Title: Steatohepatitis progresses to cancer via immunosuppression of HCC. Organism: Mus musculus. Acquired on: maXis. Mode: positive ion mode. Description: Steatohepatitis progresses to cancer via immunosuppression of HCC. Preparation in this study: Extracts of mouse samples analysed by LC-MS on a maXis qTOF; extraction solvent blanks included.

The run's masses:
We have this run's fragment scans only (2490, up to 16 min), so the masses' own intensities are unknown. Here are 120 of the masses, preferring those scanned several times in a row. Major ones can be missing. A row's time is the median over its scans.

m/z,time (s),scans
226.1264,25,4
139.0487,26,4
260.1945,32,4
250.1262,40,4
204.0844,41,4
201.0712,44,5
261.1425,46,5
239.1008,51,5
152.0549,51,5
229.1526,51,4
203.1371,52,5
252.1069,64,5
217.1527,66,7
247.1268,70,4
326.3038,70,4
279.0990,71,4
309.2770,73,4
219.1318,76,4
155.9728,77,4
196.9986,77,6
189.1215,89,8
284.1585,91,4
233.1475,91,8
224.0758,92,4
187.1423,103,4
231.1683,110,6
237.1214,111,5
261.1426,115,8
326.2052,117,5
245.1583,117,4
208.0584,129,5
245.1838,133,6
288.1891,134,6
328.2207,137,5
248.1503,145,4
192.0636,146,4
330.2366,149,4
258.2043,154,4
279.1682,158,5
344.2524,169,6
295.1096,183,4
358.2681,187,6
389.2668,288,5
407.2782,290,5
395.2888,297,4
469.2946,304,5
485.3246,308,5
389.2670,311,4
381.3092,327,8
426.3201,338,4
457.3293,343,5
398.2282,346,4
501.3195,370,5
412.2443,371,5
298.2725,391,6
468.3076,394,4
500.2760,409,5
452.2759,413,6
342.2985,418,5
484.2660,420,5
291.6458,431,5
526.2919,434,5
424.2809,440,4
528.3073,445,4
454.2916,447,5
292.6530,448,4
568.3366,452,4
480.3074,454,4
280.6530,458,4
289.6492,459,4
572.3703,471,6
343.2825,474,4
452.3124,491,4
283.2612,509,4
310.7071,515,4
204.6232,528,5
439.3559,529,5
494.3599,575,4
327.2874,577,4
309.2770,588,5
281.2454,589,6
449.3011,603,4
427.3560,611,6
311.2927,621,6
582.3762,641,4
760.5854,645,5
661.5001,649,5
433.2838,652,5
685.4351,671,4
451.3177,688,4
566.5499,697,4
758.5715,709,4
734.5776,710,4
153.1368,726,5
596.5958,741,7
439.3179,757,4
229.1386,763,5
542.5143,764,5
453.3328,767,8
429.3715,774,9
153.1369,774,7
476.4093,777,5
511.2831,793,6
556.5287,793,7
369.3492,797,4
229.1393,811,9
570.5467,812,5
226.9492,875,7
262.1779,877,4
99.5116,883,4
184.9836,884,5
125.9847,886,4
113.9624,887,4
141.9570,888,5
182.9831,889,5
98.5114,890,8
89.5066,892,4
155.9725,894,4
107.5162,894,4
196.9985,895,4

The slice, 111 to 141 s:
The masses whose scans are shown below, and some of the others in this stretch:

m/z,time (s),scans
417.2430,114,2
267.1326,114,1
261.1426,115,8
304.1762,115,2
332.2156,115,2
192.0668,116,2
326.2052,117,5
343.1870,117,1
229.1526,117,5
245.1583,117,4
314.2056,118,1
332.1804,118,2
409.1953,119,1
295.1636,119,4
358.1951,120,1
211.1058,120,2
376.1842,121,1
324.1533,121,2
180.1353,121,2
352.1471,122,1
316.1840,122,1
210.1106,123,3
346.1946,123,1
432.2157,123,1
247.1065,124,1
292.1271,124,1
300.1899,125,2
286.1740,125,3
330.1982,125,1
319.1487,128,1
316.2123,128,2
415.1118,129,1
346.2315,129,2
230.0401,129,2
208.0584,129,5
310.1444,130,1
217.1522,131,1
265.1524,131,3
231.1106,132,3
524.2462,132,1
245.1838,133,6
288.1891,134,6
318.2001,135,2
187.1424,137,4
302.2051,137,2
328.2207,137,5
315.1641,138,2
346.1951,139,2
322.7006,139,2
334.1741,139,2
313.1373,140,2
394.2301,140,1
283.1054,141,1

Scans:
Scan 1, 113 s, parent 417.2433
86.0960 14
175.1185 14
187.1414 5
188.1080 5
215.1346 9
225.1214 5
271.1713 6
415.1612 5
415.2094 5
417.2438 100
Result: Tentative composition C17H33N6O6+.
Possible structures for C17H32N6O6 [M+H]+ (probability): CC(C)CC(NC(=O)CCC(N)C(=O)O)C(=O)NC(CCCN=C(N)N)C(=O)O, p=0.15; glutamylisoleucylarginine, CCC(C)C(NC(=O)C(N)CCC(=O)O)C(=O)NC(CCCN=C(N)N)C(=O)O, p=0.09; isoleucylglutamylarginine, CCC(C)C(N)C(=O)NC(CCC(=O)O)C(=O)NC(CCCN=C(N)N)C(=O)O, p=0.03; something else, p=0.73
Assigned peaks: 86.0960 C5H12N+; 175.1185 C6H15N4O2+; 225.1214 C11H17N2O3+ (C6H16N4O3 lost); 271.1713 C7H23N6O5+ (C10H10O lost); 417.2438 C17H33N6O6+ precursor

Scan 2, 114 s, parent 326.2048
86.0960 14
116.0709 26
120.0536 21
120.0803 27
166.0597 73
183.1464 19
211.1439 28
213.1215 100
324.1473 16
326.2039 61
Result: Tentative composition C16H28N3O4+.
Possible structures for C16H27N3O4 [M+H]+ (probability): Ile-Pro-Pro, CCC(C)C(N)C(=O)N1CCCC1C(=O)N1CCCC1C(=O)O, p=0.39; Leu-Pro-Pro, CC(C)CC(N)C(=O)N1CCCC1C(=O)N1CCCC1C(=O)O, p=0.10; something else, p=0.51
Assigned peaks: 86.0960 C5H12N+; 120.0536 C6H6N3+; 120.0803 C8H10N+; 166.0597 C7H8N3O2+ (C9H20O2 lost); 183.1464 C10H19N2O+ (C6H9NO3 lost); 211.1439 C11H19N2O2+ (C5H9NO2 lost); 213.1215 C10H17N2O3+ (C6H11NO lost); 326.2039 C16H28N3O4+ precursor

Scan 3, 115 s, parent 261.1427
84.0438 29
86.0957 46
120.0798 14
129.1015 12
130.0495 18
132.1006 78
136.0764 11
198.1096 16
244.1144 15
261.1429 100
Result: [M+H]+ of C11H20N2O5; a weak lead is gamma-Glutamylleucine, CC(C)CC(NC(=O)CCC(N)C(=O)O)C(=O)O or something close to it.
Assigned peaks: 84.0438 C4H6NO+ (C7H15NO4 lost); 86.0957 C5H12N+ (C6H9NO5 lost); 120.0798 C8H10N+; 129.1015 C6H13N2O+ (C5H8O4 lost); 130.0495 C5H8NO3+ (C6H13NO2 lost); 132.1006 C6H14NO2+ (C5H7NO3 lost); 198.1096 C10H16NO3+ (CH5NO2 lost); 244.1144 C11H18NO5+ (NH3 lost); 261.1429 C11H21N2O5+ precursor

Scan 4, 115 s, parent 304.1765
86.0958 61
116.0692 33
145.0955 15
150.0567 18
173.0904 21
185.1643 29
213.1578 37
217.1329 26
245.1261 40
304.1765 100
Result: [M+H]+ of C15H21N5O2; a weak lead is N=C(N)NCCCC1NC(=O)C(Cc2ccccc2)NC1=O or something close to it. This scan alone may not settle the call.
Assigned peaks: 86.0958 C5H12N+; 116.0692 C5H10NO2+ (C10H12N4 lost); 145.0955 C6H13N2O2+ (C9H9N3 lost); 217.1329 C13H17N2O+ (C2H5N3O lost); 245.1261 C14H17N2O2+ (CH5N3 lost); 304.1765 C15H22N5O2+ precursor

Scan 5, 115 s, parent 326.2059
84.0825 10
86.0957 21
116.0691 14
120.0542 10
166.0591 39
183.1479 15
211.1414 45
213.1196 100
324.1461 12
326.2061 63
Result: Ion C16H28N3O4+, likely [M+H]+ of C16H27N3O4; structure open.
Possible structures for C16H27N3O4 [M+H]+ (probability): Ile-Pro-Pro, CCC(C)C(N)C(=O)N1CCCC1C(=O)N1CCCC1C(=O)O, p=0.45; Leu-Pro-Pro, CC(C)CC(N)C(=O)N1CCCC1C(=O)N1CCCC1C(=O)O, p=0.31; something else, p=0.24
Assigned peaks: 86.0957 C5H12N+; 116.0691 C5H10NO2+; 120.0542 C6H6N3+; 166.0591 C7H8N3O2+ (C9H20O2 lost); 183.1479 C10H19N2O+ (C6H9NO3 lost); 211.1414 C11H19N2O2+ (C5H9NO2 lost); 326.2061 C16H28N3O4+ precursor

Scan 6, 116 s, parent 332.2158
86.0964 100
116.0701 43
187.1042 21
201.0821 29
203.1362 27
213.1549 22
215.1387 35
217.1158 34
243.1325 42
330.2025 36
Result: Ion C15H30N3O5+, likely [M+H]+ of C15H29N3O5; structure open. Likely class: Polypeptides. This scan alone may not settle the call.
Possible structures for C15H29N3O5 [M+H]+ (probability): Ile-Val-Thr, CCC(C)C(N)C(=O)NC(C(=O)NC(C(=O)O)C(C)O)C(C)C, p=0.21; Leu-Val-Thr, CC(C)CC(N)C(=O)NC(C(=O)NC(C(=O)O)C(C)O)C(C)C, p=0.17; something else, p=0.62
Assigned peaks: 86.0964 C5H12N+; 116.0701 C5H10NO2+; 203.1362 C9H19N2O3+ (C6H11NO2 lost); 215.1387 C10H19N2O3+ (C5H11NO2 lost); 217.1158 C9H17N2O4+ (C6H13NO lost); 243.1325 C11H19N2O4+ (C4H11NO lost)

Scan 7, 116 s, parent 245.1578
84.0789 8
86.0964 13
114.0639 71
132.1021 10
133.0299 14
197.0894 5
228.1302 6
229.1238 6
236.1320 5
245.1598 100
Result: Fragments with one fitting formula: 86.0964 C5H12N+, 84.0789 C5H10N+. Possible markers: 86.0964 (leucine or isoleucine immonium).

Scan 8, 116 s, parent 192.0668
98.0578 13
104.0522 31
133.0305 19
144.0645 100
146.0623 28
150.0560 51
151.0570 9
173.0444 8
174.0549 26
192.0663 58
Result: [M+H]+ of C7H13NO3S; best candidate, uncertain: N-acetyl-dl-methionine, CSCCC(NC(C)=O)C(=O)O. This scan alone may not settle the call.
Possible structures for C7H13NO3S [M+H]+ (probability): N-acetyl-dl-methionine, CSCCC(NC(C)=O)C(=O)O, p=0.53; 2-(butanoylamino)-3-sulfanylpropanoic acid, CCCC(=O)NC(CS)C(=O)O, p=0.14; something else, p=0.33
Assigned peaks: 104.0522 C4H10NS+ (C3H4O3 lost); 133.0305 C5H9O2S+ (C2H5NO lost); 144.0645 C6H10NO3+ (CH4S lost); 146.0623 C6H12NOS+ (CH2O2 lost); 150.0560 C5H12NO2S+ (C2H2O lost); 192.0663 C7H14NO3S+ precursor

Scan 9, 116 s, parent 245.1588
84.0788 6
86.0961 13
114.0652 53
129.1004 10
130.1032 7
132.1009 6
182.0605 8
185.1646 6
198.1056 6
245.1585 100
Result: Ion C10H21N4O3+, likely [M+H]+ of C10H20N4O3; structure open. This scan alone may not settle the call.
Assigned peaks: 86.0961 C5H12N+ (C5H9N3O3 lost); 114.0652 C4H8N3O+ (C6H13NO2 lost); 129.1004 C6H13N2O+ (C4H8N2O2 lost); 132.1009 C6H14NO2+ (C4H7N3O lost); 245.1585 C10H21N4O3+ precursor

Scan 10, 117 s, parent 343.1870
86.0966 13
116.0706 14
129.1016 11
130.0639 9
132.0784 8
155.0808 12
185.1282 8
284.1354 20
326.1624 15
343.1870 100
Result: Tentative composition C17H23N6O2+. This scan alone may not settle the call.
Possible structures for C17H22N6O2 [M+H]+ (probability): NC(N)=NCCCC1NC(=O)C(Cc2c[nH]c3ccccc23)NC1=O, p=0.11; something else, p=0.89
Assigned peaks: 86.0966 C5H12N+; 116.0706 C5H10NO2+; 129.1016 C6H13N2O+; 130.0639 C9H8N+; 155.0808 C7H11N2O2+ (C10H12N4 lost); 185.1282 C9H17N2O2+ (C8H6N4 lost); 343.1870 C17H23N6O2+ precursor

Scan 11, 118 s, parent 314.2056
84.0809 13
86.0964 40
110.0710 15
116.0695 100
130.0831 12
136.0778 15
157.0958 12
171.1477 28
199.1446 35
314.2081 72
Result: Fragments with one fitting formula: 116.0695 C5H10NO2+, 86.0964 C5H12N+, 84.0809 C5H10N+. Possible markers: 86.0964 (leucine or isoleucine immonium).

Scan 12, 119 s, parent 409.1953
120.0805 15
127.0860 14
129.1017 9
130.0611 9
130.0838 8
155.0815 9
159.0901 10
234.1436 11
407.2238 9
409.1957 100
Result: Fragments with one fitting formula: 159.0901 C10H11N2+, 129.1017 C6H13N2O+, 127.0860 C6H11N2O+, 120.0805 C8H10N+. Possible markers: 159.0901 (tryptophan immonium), 120.0805 (phenylalanine immonium). Tentative formulas, best first: C19H26N6NaO3+ 0.28.

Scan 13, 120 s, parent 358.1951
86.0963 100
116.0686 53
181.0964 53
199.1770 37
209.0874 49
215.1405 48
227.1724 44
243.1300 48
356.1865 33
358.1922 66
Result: Tentative composition C16H28N3O6+.
Possible structures for C16H27N3O6 [M+H]+ (probability): Glu-Ile-Pro, CCC(C)C(NC(=O)C(N)CCC(=O)O)C(=O)N1CCCC1C(=O)O, p=0.05; Ile-Glu-Pro, CCC(C)C(N)C(=O)NC(CCC(=O)O)C(=O)N1CCCC1C(=O)O, p=0.04; CC=C(NC(=O)C(NC(C)=O)C(C)O)C(=O)NC(C(=O)O)C(C)CC (in silico), p=0.03; something else, p=0.88
Assigned peaks: 86.0963 C5H12N+; 116.0686 C5H10NO2+; 181.0964 C9H13N2O2+ (C7H15NO4 lost); 215.1405 C15H19O+; 227.1724 C12H23N2O2+ (C4H5NO4 lost); 358.1922 C16H28N3O6+ precursor

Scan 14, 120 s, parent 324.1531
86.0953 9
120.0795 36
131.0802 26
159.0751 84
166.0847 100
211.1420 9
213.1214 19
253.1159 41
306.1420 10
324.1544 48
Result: [M+H]+ of C15H21N3O5; probably Ala-Ser-Phe, CC(N)C(=O)NC(CO)C(=O)NC(Cc1ccccc1)C(=O)O or a near isomer.
Assigned peaks: 86.0953 C5H12N+; 120.0795 C8H10N+; 131.0802 C5H11N2O2+ (C10H11NO3 lost); 159.0751 C6H11N2O3+ (C9H11NO2 lost); 166.0847 C9H12NO2+ (C6H10N2O3 lost); 211.1420 C11H19N2O2+ (C4H3NO3 lost); 213.1214 C10H17N2O3+ (C5H5NO2 lost); 253.1159 C12H17N2O4+ (C3H5NO lost); 306.1420 C15H20N3O4+ (H2O lost); 324.1544 C15H22N3O5+ precursor

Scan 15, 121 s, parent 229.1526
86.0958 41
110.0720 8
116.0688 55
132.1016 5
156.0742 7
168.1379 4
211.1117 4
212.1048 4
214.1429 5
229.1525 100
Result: Ion C11H21N2O3+, likely [M+H]+ of C11H20N2O3; structure open. Likely class: Carboxylic acids and derivatives.
Possible structures for C11H20N2O3 [M+H]+ (probability): H-Ile-Pro-OH, CCC(C)C(N)C(=O)N1CCCC1C(=O)O, p=0.14; Leucylproline, CC(C)CC(N)C(=O)N1CCCC1C(=O)O, p=0.12; something else, p=0.74
Assigned peaks: 86.0958 C5H12N+ (C6H9NO3 lost); 116.0688 C5H10NO2+ (C6H11NO lost); 132.1016 C6H14NO2+ (C5H7NO lost); 168.1379 C10H18NO+ (CH3NO2 lost); 229.1525 C11H21N2O3+ precursor

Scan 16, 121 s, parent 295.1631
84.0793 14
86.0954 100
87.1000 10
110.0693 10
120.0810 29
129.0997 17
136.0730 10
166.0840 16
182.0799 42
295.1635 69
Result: [M+H]+ of C15H22N2O4; probably H-Leu-Tyr-OH, CC(C)CC(N)C(=O)NC(Cc1ccc(O)cc1)C(=O)O or a near isomer.
Possible structures for C15H22N2O4 [M+H]+ (probability): H-Leu-Tyr-OH, CC(C)CC(N)C(=O)NC(Cc1ccc(O)cc1)C(=O)O, p=0.32; Ile-Tyr, CCC(C)C(N)C(=O)NC(Cc1ccc(O)cc1)C(=O)O, p=0.11; something else, p=0.57
Assigned peaks: 84.0793 C5H10N+; 86.0954 C5H12N+; 120.0810 C8H10N+ (C7H13NO4 lost); 166.0840 C9H12NO2+ (C6H11NO2 lost); 182.0799 C9H12NO3+ (C6H11NO lost); 295.1635 C15H23N2O4+ precursor

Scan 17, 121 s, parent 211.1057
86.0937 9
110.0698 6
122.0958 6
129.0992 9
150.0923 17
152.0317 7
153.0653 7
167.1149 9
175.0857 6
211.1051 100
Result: Tentative composition C10H15N2O3+. This scan alone may not settle the call.

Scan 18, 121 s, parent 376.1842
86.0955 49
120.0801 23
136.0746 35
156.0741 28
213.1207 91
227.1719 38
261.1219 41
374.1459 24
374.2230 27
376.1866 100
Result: Ion C19H26N3O5+, likely [M+H]+ of C19H25N3O5; structure open. This scan alone may not settle the call.
Possible structures for C19H25N3O5 [M+H]+ (probability): Pro-Tyr-Pro, O=C(NC(Cc1ccc(O)cc1)C(=O)N1CCCC1C(=O)O)C1CCCN1, p=0.35; Tyr-Pro-Pro, NC(Cc1ccc(O)cc1)C(=O)N1CCCC1C(=O)N1CCCC1C(=O)O, p=0.03; something else, p=0.62
Assigned peaks: 86.0955 C5H12N+; 120.0801 C8H10N+; 136.0746 C8H10NO+; 213.1207 C10H17N2O3+ (C9H9NO2 lost); 261.1219 C14H17N2O3+ (C5H9NO2 lost); 376.1866 C19H26N3O5+ precursor

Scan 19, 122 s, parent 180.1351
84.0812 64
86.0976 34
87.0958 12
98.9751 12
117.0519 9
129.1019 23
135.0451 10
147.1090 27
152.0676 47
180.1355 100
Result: Fragments with one fitting formula: 84.0812 C5H10N+. Possible markers: 84.0812 (lysine or pipecolate immonium).

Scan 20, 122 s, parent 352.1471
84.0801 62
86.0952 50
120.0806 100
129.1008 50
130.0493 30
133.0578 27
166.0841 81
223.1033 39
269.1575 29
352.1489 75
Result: Mass differences fit C5H7NO3 to 223.1033. Fragments with one fitting formula: 130.0493 C5H8NO3+, 120.0806 C8H10N+, 86.0952 C5H12N+, 84.0801 C5H10N+. Possible markers: 120.0806 (phenylalanine immonium), 86.0952 (leucine or isoleucine immonium), 84.0801 (lysine or pipecolate immonium).

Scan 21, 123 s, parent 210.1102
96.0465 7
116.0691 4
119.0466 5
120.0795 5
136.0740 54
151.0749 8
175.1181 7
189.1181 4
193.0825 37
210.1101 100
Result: [M+H]+ of C11H15NO3; best candidate, uncertain: Tyrosine ethyl ester, CCOC(=O)C(N)Cc1ccc(O)cc1. Likely class: Carboxylic acids and derivatives. This scan alone may not settle the call.
Possible structures for C11H15NO3 [M+H]+ (probability): Tyrosine ethyl ester, CCOC(=O)C(N)Cc1ccc(O)cc1, p=0.70; something else, p=0.30
Assigned peaks: 116.0691 C5H10NO2+ (C6H6O lost); 120.0795 C8H10N+ (C3H6O3 lost); 136.0740 C8H10NO+ (C3H6O2 lost); 151.0749 C9H11O2+ (C2H5NO lost); 210.1101 C11H16NO3+ precursor

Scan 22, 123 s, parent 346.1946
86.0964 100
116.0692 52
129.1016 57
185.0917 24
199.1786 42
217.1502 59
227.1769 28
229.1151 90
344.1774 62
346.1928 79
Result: Tentative composition C15H28N3O6+. This scan alone may not settle the call.
Possible structures for C15H27N3O6 [M+H]+ (probability): Val-Asp-Ile, CCC(C)C(NC(=O)C(CC(=O)O)NC(=O)C(N)C(C)C)C(=O)O, p=0.09; Val-Asp-Leu, CC(C)CC(NC(=O)C(CC(=O)O)NC(=O)C(N)C(C)C)C(=O)O, p=0.04; Asp-Val-Ile, CCC(C)C(NC(=O)C(NC(=O)C(N)CC(=O)O)C(C)C)C(=O)O, p=0.03; something else, p=0.84
Assigned peaks: 86.0964 C5H12N+; 116.0692 C5H10NO2+; 129.1016 C6H13N2O+; 185.0917 C8H13N2O3+ (C7H15NO3 lost); 199.1786 C11H23N2O+ (C4H5NO5 lost); 229.1151 C10H17N2O4+ (C5H11NO2 lost); 346.1928 C15H28N3O6+ precursor

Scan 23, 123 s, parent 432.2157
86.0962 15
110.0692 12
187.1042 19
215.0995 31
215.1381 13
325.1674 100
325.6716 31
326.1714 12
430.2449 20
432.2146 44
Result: Fragments with one fitting formula: 86.0962 C5H12N+.

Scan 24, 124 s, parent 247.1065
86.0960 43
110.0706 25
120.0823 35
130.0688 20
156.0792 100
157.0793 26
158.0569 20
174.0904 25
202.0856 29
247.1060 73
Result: Tentative composition C13H15N2O3+.

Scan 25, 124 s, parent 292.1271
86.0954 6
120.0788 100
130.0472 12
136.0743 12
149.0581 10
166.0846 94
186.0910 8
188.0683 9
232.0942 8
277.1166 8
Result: Tentative composition C14H18N3O4+.
Assigned peaks: 86.0954 C5H12N+; 120.0788 C8H10N+ (C6H8N2O4 lost); 136.0743 C8H10NO+ (C6H8N2O3 lost); 149.0581 C9H9O2+ (C5H9N3O2 lost); 166.0846 C9H12NO2+ (C5H6N2O2 lost); 186.0910 C12H12NO+ (C2H6N2O3 lost); 188.0683 C11H10NO2+ (C3H8N2O2 lost); 232.0942 C13H14NO3+ (CH4N2O lost)

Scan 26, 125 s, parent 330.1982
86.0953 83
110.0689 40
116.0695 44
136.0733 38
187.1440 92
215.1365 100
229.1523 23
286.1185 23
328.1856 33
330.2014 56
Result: Fragments with one fitting formula: 116.0695 C5H10NO2+, 86.0953 C5H12N+. Possible markers: 86.0953 (leucine or isoleucine immonium).

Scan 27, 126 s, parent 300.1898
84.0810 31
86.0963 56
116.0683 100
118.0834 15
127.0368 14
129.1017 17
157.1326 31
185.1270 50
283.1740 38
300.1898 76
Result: Ion C14H26N3O4+, likely [M+H]+ of C14H25N3O4; structure open. This scan alone may not settle the call.
Possible structures for C14H25N3O4 [M+H]+ (probability): Ala-Ile-Pro, CCC(C)C(NC(=O)C(C)N)C(=O)N1CCCC1C(=O)O, p=0.07; Ala-Leu-Pro, CC(C)CC(NC(=O)C(C)N)C(=O)N1CCCC1C(=O)O, p=0.05; Leu-Ala-Pro, CC(C)CC(N)C(=O)NC(C)C(=O)N1CCCC1C(=O)O, p=0.04; something else, p=0.84
Assigned peaks: 84.0810 C5H10N+; 86.0963 C5H12N+; 129.1017 C6H13N2O+ (C8H13NO3 lost); 157.1326 C8H17N2O+ (C6H9NO3 lost); 185.1270 C9H17N2O2+ (C5H9NO2 lost); 300.1898 C14H26N3O4+ precursor

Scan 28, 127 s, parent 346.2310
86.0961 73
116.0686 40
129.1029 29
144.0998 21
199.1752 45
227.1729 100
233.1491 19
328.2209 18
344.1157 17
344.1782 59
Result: The ion is C16H32N3O5+. This scan alone may not settle the call.

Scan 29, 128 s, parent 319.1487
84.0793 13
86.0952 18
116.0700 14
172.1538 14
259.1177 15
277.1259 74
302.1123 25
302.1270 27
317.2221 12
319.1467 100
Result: Tentative composition C14H19N6O3+. This scan alone may not settle the call.
Assigned peaks: 84.0793 C5H10N+; 86.0952 C5H12N+; 116.0700 C5H10NO2+; 259.1177 C13H15N4O2+ (CH4N2O lost); 277.1259 C13H17N4O3+ (CH2N2 lost); 319.1467 C14H19N6O3+ precursor

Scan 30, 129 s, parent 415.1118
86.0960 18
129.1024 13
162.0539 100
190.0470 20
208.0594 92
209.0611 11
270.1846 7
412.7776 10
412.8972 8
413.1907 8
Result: Tentative composition C20H19N2O8+.
Assigned peaks: 162.0539 C9H8NO2+; 190.0470 C10H8NO3+; 208.0594 C10H10NO4+

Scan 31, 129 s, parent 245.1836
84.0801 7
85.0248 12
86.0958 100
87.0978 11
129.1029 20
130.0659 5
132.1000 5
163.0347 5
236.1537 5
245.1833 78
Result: Tentative composition C12H25N2O3+.
Possible structures for C12H24N2O3 [M+H]+ (probability): Leucylleucine, CC(C)CC(N)C(=O)NC(CC(C)C)C(=O)O, p=0.23; H-Leu-Ile-OH, CCC(C)C(NC(=O)C(N)CC(C)C)C(=O)O, p=0.04; something else, p=0.73
Assigned peaks: 84.0801 C5H10N+ (C7H15NO3 lost); 86.0958 C5H12N+ (C7H13NO3 lost); 132.1000 C6H14NO2+ (C6H11NO lost); 245.1833 C12H25N2O3+ precursor

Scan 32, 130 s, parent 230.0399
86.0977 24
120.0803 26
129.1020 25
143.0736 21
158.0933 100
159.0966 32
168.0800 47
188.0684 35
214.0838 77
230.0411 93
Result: The ion is C10H9NNaO4+. This ion alone may not settle the call. Much of the strong signal is not assigned to this ion.

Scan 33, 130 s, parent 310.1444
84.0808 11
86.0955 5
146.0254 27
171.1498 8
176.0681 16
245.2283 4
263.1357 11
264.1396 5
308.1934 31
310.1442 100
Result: Tentative composition C16H24NO3S+. This scan alone may not settle the call.
Assigned peaks: 84.0808 C5H10N+; 86.0955 C5H12N+; 146.0254 C5H8NO2S+ (C11H16O lost); 176.0681 C10H10NO2+ (C6H14OS lost); 310.1442 C16H24NO3S+ precursor

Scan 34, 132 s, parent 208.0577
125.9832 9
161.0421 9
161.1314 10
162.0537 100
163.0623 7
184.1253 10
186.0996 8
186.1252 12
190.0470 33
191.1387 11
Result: Mass differences fit H2O to 190.0470.

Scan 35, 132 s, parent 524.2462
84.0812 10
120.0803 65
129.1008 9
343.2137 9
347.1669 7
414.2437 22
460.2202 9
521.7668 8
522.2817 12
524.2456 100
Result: Fragments with one fitting formula: 120.0803 C8H10N+, 84.0812 C5H10N+. Possible markers: 120.0803 (phenylalanine immonium).

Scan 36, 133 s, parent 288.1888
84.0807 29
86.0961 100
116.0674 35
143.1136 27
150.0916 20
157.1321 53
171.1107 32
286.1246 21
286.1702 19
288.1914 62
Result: Tentative composition C13H26N3O4+. This scan alone may not settle the call.

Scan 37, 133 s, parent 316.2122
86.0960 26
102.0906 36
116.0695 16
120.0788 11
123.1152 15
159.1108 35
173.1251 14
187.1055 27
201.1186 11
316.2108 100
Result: Tentative composition C16H30NO5+. This scan alone may not settle the call.

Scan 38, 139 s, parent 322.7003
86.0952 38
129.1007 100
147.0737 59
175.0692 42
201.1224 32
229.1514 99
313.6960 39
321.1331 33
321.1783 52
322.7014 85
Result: Fragments with one fitting formula: 86.0952 C5H12N+. Possible markers: 86.0952 (leucine or isoleucine immonium).

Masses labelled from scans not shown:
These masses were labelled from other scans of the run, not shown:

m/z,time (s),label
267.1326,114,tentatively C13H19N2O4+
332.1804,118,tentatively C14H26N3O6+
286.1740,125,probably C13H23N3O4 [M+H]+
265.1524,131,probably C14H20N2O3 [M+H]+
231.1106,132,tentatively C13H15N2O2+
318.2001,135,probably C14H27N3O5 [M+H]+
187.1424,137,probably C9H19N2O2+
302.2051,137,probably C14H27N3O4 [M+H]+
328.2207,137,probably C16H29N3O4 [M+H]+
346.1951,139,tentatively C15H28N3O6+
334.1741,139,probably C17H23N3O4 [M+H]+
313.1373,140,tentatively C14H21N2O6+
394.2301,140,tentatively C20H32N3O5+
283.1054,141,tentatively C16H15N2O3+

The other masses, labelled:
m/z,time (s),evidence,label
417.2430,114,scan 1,tentatively C17H33N6O6+
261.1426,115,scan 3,"tentatively gamma-Glutamylleucine or an isomer, C11H20N2O5 [M+H]+"
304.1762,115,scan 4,"tentatively N=C(N)NCCCC1NC(=O)C(Cc2ccccc2)NC1=O or an isomer, C15H21N5O2 [M+H]+"
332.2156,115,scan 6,probably C15H29N3O5 [M+H]+
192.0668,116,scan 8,"tentatively N-acetyl-dl-methionine, C7H13NO3S [M+H]+"
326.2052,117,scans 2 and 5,probably C16H27N3O4 [M+H]+
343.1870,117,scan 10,tentatively C17H23N6O2+
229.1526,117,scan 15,probably C11H20N2O3 [M+H]+
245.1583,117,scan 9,probably C10H20N4O3 [M+H]+
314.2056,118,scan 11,unknown
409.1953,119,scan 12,unknown
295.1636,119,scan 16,"likely H-Leu-Tyr-OH or an isomer, C15H22N2O4 [M+H]+"
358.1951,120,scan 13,tentatively C16H28N3O6+
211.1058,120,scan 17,tentatively C10H15N2O3+
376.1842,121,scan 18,probably C19H25N3O5 [M+H]+
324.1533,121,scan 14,"likely Ala-Ser-Phe or an isomer, C15H21N3O5 [M+H]+"
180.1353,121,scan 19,unknown
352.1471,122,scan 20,unknown
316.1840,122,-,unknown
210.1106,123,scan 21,"tentatively Tyrosine ethyl ester, C11H15NO3 [M+H]+"
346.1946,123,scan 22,tentatively C15H28N3O6+
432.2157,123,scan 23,unknown
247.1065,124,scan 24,tentatively C13H15N2O3+
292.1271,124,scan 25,tentatively C14H18N3O4+
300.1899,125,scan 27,probably C14H25N3O4 [M+H]+
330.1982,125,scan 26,unknown
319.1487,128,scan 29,tentatively C14H19N6O3+
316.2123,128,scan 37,tentatively C16H30NO5+
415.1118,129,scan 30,tentatively C20H19N2O8+
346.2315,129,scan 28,probably C16H32N3O5+
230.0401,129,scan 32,probably C10H9NNaO4+ (the spectrum may be mixed)
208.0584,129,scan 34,unknown
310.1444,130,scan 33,tentatively C16H24NO3S+
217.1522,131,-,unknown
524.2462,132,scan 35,unknown
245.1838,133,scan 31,tentatively C12H25N2O3+
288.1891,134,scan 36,tentatively C13H26N3O4+
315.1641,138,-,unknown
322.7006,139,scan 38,unknown